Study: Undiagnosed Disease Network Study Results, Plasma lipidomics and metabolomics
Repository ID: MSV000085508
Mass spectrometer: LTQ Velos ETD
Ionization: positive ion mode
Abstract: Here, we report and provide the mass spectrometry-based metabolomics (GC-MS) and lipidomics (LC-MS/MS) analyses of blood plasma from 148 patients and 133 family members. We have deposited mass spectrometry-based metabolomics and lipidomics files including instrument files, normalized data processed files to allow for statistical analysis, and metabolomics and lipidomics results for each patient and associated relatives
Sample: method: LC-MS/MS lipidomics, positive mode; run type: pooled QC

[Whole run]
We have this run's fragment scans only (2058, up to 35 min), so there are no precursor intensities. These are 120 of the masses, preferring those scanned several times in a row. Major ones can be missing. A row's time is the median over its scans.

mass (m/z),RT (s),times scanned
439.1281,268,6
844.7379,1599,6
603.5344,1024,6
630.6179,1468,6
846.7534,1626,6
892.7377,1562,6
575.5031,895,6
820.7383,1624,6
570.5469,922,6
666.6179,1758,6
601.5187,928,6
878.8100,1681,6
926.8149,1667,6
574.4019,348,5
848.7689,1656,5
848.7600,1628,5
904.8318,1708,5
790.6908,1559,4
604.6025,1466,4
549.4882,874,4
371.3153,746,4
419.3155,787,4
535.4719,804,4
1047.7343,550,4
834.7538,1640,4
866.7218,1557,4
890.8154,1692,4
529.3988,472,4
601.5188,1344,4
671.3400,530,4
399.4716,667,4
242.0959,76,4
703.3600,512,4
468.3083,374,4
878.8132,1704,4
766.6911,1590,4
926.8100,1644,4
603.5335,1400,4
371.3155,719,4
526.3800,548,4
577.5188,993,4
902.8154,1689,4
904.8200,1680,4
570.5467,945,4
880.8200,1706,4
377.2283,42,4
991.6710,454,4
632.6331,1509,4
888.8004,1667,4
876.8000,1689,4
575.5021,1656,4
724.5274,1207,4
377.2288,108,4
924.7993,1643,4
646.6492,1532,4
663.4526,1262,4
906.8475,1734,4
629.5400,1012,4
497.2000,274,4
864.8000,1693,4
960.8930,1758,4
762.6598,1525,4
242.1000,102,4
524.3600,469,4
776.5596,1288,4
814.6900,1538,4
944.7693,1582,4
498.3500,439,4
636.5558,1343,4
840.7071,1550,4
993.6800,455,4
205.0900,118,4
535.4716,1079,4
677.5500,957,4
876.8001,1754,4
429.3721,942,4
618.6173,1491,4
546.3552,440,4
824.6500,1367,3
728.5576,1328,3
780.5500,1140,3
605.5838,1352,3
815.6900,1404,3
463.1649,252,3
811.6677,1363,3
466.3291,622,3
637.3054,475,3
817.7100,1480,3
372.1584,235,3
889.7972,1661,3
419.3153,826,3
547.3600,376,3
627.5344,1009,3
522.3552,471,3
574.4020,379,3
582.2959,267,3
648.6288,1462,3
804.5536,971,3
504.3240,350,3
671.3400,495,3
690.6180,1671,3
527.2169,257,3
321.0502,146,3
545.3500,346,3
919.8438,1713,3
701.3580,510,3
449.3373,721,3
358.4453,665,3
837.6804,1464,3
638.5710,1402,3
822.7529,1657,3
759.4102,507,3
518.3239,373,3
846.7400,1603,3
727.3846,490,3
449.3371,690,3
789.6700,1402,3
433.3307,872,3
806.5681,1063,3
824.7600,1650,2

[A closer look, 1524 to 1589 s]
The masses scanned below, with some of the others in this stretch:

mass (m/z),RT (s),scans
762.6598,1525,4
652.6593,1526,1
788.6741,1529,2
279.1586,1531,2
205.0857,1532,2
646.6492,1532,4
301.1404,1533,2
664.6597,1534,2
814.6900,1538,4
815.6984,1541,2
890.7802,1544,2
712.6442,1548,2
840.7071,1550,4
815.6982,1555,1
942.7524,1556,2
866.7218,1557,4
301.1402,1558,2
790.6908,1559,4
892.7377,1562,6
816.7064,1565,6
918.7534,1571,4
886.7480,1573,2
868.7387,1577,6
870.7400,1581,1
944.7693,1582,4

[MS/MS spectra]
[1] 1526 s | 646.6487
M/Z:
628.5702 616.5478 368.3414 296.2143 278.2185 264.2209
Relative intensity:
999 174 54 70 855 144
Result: Ion formula C43H84NO2+; adduct and structure open. This scan alone may not settle the call. Much of the strong signal is not assigned to this ion.

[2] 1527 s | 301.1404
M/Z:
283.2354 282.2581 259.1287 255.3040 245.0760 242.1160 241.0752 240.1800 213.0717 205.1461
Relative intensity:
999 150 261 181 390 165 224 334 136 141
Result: Ion formula probably C16H22NaO4+. Much of the strong signal is not assigned to this ion.

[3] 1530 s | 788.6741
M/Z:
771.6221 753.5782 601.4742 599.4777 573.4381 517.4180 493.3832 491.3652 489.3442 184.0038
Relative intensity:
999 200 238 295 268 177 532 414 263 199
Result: Ion formula probably C49H90NO6+. Much of the strong signal is not assigned to this ion.

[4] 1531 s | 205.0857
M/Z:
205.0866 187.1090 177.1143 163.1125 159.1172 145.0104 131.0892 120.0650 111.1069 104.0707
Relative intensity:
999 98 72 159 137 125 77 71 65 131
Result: Ion formula probably C12H13O3+. This scan alone may not settle the call.

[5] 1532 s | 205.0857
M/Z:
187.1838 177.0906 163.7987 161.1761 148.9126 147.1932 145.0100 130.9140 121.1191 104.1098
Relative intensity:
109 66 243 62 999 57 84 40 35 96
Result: Ion formula probably C12H13O3+. This scan alone may not settle the call. Much of the strong signal is not assigned to this ion.

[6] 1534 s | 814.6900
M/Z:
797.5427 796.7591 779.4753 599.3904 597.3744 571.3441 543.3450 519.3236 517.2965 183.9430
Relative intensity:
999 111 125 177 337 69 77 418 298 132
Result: Ion formula probably C51H92NO6+. This scan alone may not settle the call. Much of the strong signal is not assigned to this ion.

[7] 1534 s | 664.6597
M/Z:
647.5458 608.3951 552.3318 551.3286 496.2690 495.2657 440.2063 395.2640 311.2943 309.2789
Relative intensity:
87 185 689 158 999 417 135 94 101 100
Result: Ion formula probably C43H86NO3+. Much of the strong signal is not assigned to this ion.

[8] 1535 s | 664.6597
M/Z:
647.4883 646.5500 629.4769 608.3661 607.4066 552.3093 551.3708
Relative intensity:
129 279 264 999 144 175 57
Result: Ion formula C43H86NO3+; adduct and structure open. This scan alone may not settle the call. Much of the strong signal is not assigned to this ion.

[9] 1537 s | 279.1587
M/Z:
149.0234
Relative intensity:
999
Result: Ion C16H23O4+, likely [M+H]+ of C16H22O4; structure open. (p = 0.76). Class: Benzene and substituted derivatives. This scan alone may not settle the call.
Ranked candidates for C16H22O4 [M+H]+:
  Dibutyl phthalate, CCCCOC(=O)c1ccccc1C(=O)OCCCC 0.25
  Diisobutyl phthalate, CC(C)COC(=O)c1ccccc1C(=O)OCC(C)C 0.06
  Octyl hydrogen phthalate, CCCCCCCCOC(=O)c1ccccc1C(=O)O 0.06
  not listed 0.63
Assigned peaks:
  149.0234 C8H5O3+ loss of C8H18O

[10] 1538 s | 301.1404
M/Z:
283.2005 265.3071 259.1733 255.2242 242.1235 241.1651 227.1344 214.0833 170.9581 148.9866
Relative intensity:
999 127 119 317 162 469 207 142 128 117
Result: Ion formula probably C16H22NaO4+. Much of the strong signal is not assigned to this ion.

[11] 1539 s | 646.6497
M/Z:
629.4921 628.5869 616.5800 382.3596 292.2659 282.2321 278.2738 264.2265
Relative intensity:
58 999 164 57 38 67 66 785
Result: Ion formula probably C43H84NO2+. This scan alone may not settle the call. Much of the strong signal is not assigned to this ion.

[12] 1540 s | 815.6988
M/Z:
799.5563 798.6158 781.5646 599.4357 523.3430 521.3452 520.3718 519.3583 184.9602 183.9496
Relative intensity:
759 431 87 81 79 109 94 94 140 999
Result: Ion formula probably C47H96N2O6P+. Much of the strong signal is not assigned to this ion.

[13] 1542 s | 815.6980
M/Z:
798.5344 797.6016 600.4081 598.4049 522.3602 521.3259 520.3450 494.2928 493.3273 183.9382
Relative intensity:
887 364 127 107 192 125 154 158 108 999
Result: Ion formula probably C47H96N2O6P+. This scan alone may not settle the call. Much of the strong signal is not assigned to this ion.

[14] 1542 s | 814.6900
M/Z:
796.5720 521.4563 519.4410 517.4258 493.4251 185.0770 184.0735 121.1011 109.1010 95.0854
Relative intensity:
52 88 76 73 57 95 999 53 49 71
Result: Small ions: 121.1011 C9H13+, 95.0854 C7H11+. Formula: undetermined. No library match.

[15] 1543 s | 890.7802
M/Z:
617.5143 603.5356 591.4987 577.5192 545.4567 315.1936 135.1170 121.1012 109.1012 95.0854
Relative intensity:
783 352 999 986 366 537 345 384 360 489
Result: Ion formula probably C55H104NO7+.
Assigned peaks:
  95.0854 C7H11+
  109.1012 C8H13+
  121.1012 C9H13+
  135.1170 C10H15+
  545.4567 C35H61O4+
  577.5192 C37H69O4+
  591.4987 C37H67O5+
  603.5356 C39H71O4+
  617.5143 C39H69O5+

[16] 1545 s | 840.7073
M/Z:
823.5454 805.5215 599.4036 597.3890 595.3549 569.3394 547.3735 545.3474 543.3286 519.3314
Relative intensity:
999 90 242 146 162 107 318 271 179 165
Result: Ion formula probably C53H94NO6+. Much of the strong signal is not assigned to this ion.

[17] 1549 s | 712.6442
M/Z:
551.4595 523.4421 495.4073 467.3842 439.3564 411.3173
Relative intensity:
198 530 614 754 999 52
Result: Ion formula probably C43H86NO6+. Much of the strong signal is not assigned to this ion.

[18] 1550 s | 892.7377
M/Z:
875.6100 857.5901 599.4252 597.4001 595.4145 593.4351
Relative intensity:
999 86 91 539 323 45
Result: Ion formula probably C57H98NO6+. Much of the strong signal is not assigned to this ion.

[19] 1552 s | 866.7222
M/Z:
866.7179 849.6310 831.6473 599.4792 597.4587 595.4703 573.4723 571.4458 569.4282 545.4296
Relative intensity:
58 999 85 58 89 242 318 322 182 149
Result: Ion formula C55H96NO6+; adduct and structure open. This scan alone may not settle the call. Much of the strong signal is not assigned to this ion.

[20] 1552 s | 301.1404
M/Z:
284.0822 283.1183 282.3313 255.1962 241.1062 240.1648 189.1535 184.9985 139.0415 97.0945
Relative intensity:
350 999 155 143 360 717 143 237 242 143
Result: Ion formula probably C16H22NaO4+. This scan alone may not settle the call. Much of the strong signal is not assigned to this ion.

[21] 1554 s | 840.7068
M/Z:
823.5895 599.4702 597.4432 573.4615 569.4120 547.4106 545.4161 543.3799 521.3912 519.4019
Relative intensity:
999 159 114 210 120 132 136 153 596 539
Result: Ion formula probably C53H94NO6+. Much of the strong signal is not assigned to this ion.

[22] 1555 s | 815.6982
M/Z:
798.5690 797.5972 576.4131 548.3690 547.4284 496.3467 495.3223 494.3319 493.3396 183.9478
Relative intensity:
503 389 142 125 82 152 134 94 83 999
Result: Ion formula probably C47H96N2O6P+. Much of the strong signal is not assigned to this ion.

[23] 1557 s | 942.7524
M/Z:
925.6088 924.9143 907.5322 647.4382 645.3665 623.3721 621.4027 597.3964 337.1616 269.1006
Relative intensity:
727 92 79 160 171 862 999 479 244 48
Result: Ion formula probably C61H100NO6+. Much of the strong signal is not assigned to this ion.

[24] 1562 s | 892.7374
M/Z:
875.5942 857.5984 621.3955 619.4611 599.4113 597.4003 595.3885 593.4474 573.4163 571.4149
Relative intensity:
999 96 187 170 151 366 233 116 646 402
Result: Ion formula probably C57H98NO6+. Much of the strong signal is not assigned to this ion.

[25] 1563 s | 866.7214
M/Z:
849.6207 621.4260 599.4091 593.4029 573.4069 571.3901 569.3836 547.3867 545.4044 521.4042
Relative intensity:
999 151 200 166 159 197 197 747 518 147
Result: Ion formula probably C55H96NO6+.

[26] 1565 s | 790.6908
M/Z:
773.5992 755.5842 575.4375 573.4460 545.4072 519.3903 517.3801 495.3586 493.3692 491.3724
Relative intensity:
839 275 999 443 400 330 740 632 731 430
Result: Ion formula probably C49H92NO6+. Much of the strong signal is not assigned to this ion.

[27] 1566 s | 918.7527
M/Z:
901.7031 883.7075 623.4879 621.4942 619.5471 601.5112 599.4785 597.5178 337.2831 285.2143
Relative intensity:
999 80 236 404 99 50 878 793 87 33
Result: Ion formula probably C59H100NO6+. Much of the strong signal is not assigned to this ion.

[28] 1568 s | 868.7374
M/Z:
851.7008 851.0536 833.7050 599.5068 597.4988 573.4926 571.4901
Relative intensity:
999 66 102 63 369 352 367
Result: Ion formula C55H98NO6+; adduct and structure open.

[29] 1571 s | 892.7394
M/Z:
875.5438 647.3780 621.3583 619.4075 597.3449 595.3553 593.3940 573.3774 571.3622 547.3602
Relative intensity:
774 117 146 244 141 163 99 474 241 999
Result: Ion formula probably C57H98NO6+. This scan alone may not settle the call. Much of the strong signal is not assigned to this ion.

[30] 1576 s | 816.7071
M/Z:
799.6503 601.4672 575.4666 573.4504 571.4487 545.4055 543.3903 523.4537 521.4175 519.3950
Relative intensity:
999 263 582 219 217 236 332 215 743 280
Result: Ion formula probably C51H94NO6+.

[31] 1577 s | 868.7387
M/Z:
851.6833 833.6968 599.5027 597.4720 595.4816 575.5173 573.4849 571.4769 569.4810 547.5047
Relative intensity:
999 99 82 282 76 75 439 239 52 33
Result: Ion formula C55H98NO6+; adduct and structure open. This scan alone may not settle the call. Much of the strong signal is not assigned to this ion.

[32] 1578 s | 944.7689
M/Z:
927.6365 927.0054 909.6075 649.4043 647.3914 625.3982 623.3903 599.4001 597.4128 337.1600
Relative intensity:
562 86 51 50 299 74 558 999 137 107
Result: Ion formula probably C61H102NO6+. Much of the strong signal is not assigned to this ion.

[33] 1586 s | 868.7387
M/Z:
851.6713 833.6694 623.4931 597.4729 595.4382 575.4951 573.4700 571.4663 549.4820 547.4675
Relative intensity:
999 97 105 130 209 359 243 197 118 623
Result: Ion formula probably C55H98NO6+. Much of the strong signal is not assigned to this ion.

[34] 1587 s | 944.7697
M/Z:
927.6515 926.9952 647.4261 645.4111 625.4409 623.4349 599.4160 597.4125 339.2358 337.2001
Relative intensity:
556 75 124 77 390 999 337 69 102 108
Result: Ion formula probably C61H102NO6+.

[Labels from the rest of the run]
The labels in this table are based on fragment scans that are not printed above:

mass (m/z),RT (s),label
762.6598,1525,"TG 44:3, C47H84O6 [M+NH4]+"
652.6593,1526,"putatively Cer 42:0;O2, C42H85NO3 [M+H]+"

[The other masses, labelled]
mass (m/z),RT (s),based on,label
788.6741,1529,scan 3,tentatively C49H90NO6+ (the spectrum may be mixed)
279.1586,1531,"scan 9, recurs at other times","probably C16H22O4 [M+H]+ (perhaps background, or a peak's tail)"
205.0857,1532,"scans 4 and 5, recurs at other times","tentatively C12H13O3+ (perhaps background, or a peak's tail)"
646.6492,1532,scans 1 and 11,probably C43H84NO2+ (the spectrum may be mixed)
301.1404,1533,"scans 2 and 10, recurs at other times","tentatively C16H22NaO4+ (the spectrum may be mixed) (perhaps background, or a peak's tail)"
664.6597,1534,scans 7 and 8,tentatively C43H86NO3+ (the spectrum may be mixed)
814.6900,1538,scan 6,tentatively C51H92NO6+ (the spectrum may be mixed)
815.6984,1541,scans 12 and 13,tentatively C47H96N2O6P+ (the spectrum may be mixed)
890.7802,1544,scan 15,tentatively C55H104NO7+
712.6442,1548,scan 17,tentatively C43H86NO6+ (the spectrum may be mixed)
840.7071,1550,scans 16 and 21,tentatively C53H94NO6+ (the spectrum may be mixed)
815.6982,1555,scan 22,tentatively C47H96N2O6P+ (the spectrum may be mixed)
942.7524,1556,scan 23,tentatively C61H100NO6+ (the spectrum may be mixed)
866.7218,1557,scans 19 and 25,probably C55H96NO6+ (the spectrum may be mixed)
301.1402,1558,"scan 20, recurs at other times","tentatively C16H22NaO4+ (the spectrum may be mixed) (perhaps background, or a peak's tail)"
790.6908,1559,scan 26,tentatively C49H92NO6+ (the spectrum may be mixed)
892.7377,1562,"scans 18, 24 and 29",tentatively C57H98NO6+ (the spectrum may be mixed)
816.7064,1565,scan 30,tentatively C51H94NO6+
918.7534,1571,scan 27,tentatively C59H100NO6+ (the spectrum may be mixed)
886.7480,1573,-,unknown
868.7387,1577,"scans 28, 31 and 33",probably C55H98NO6+
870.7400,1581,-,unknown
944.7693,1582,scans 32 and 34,tentatively C61H102NO6+ (the spectrum may be mixed)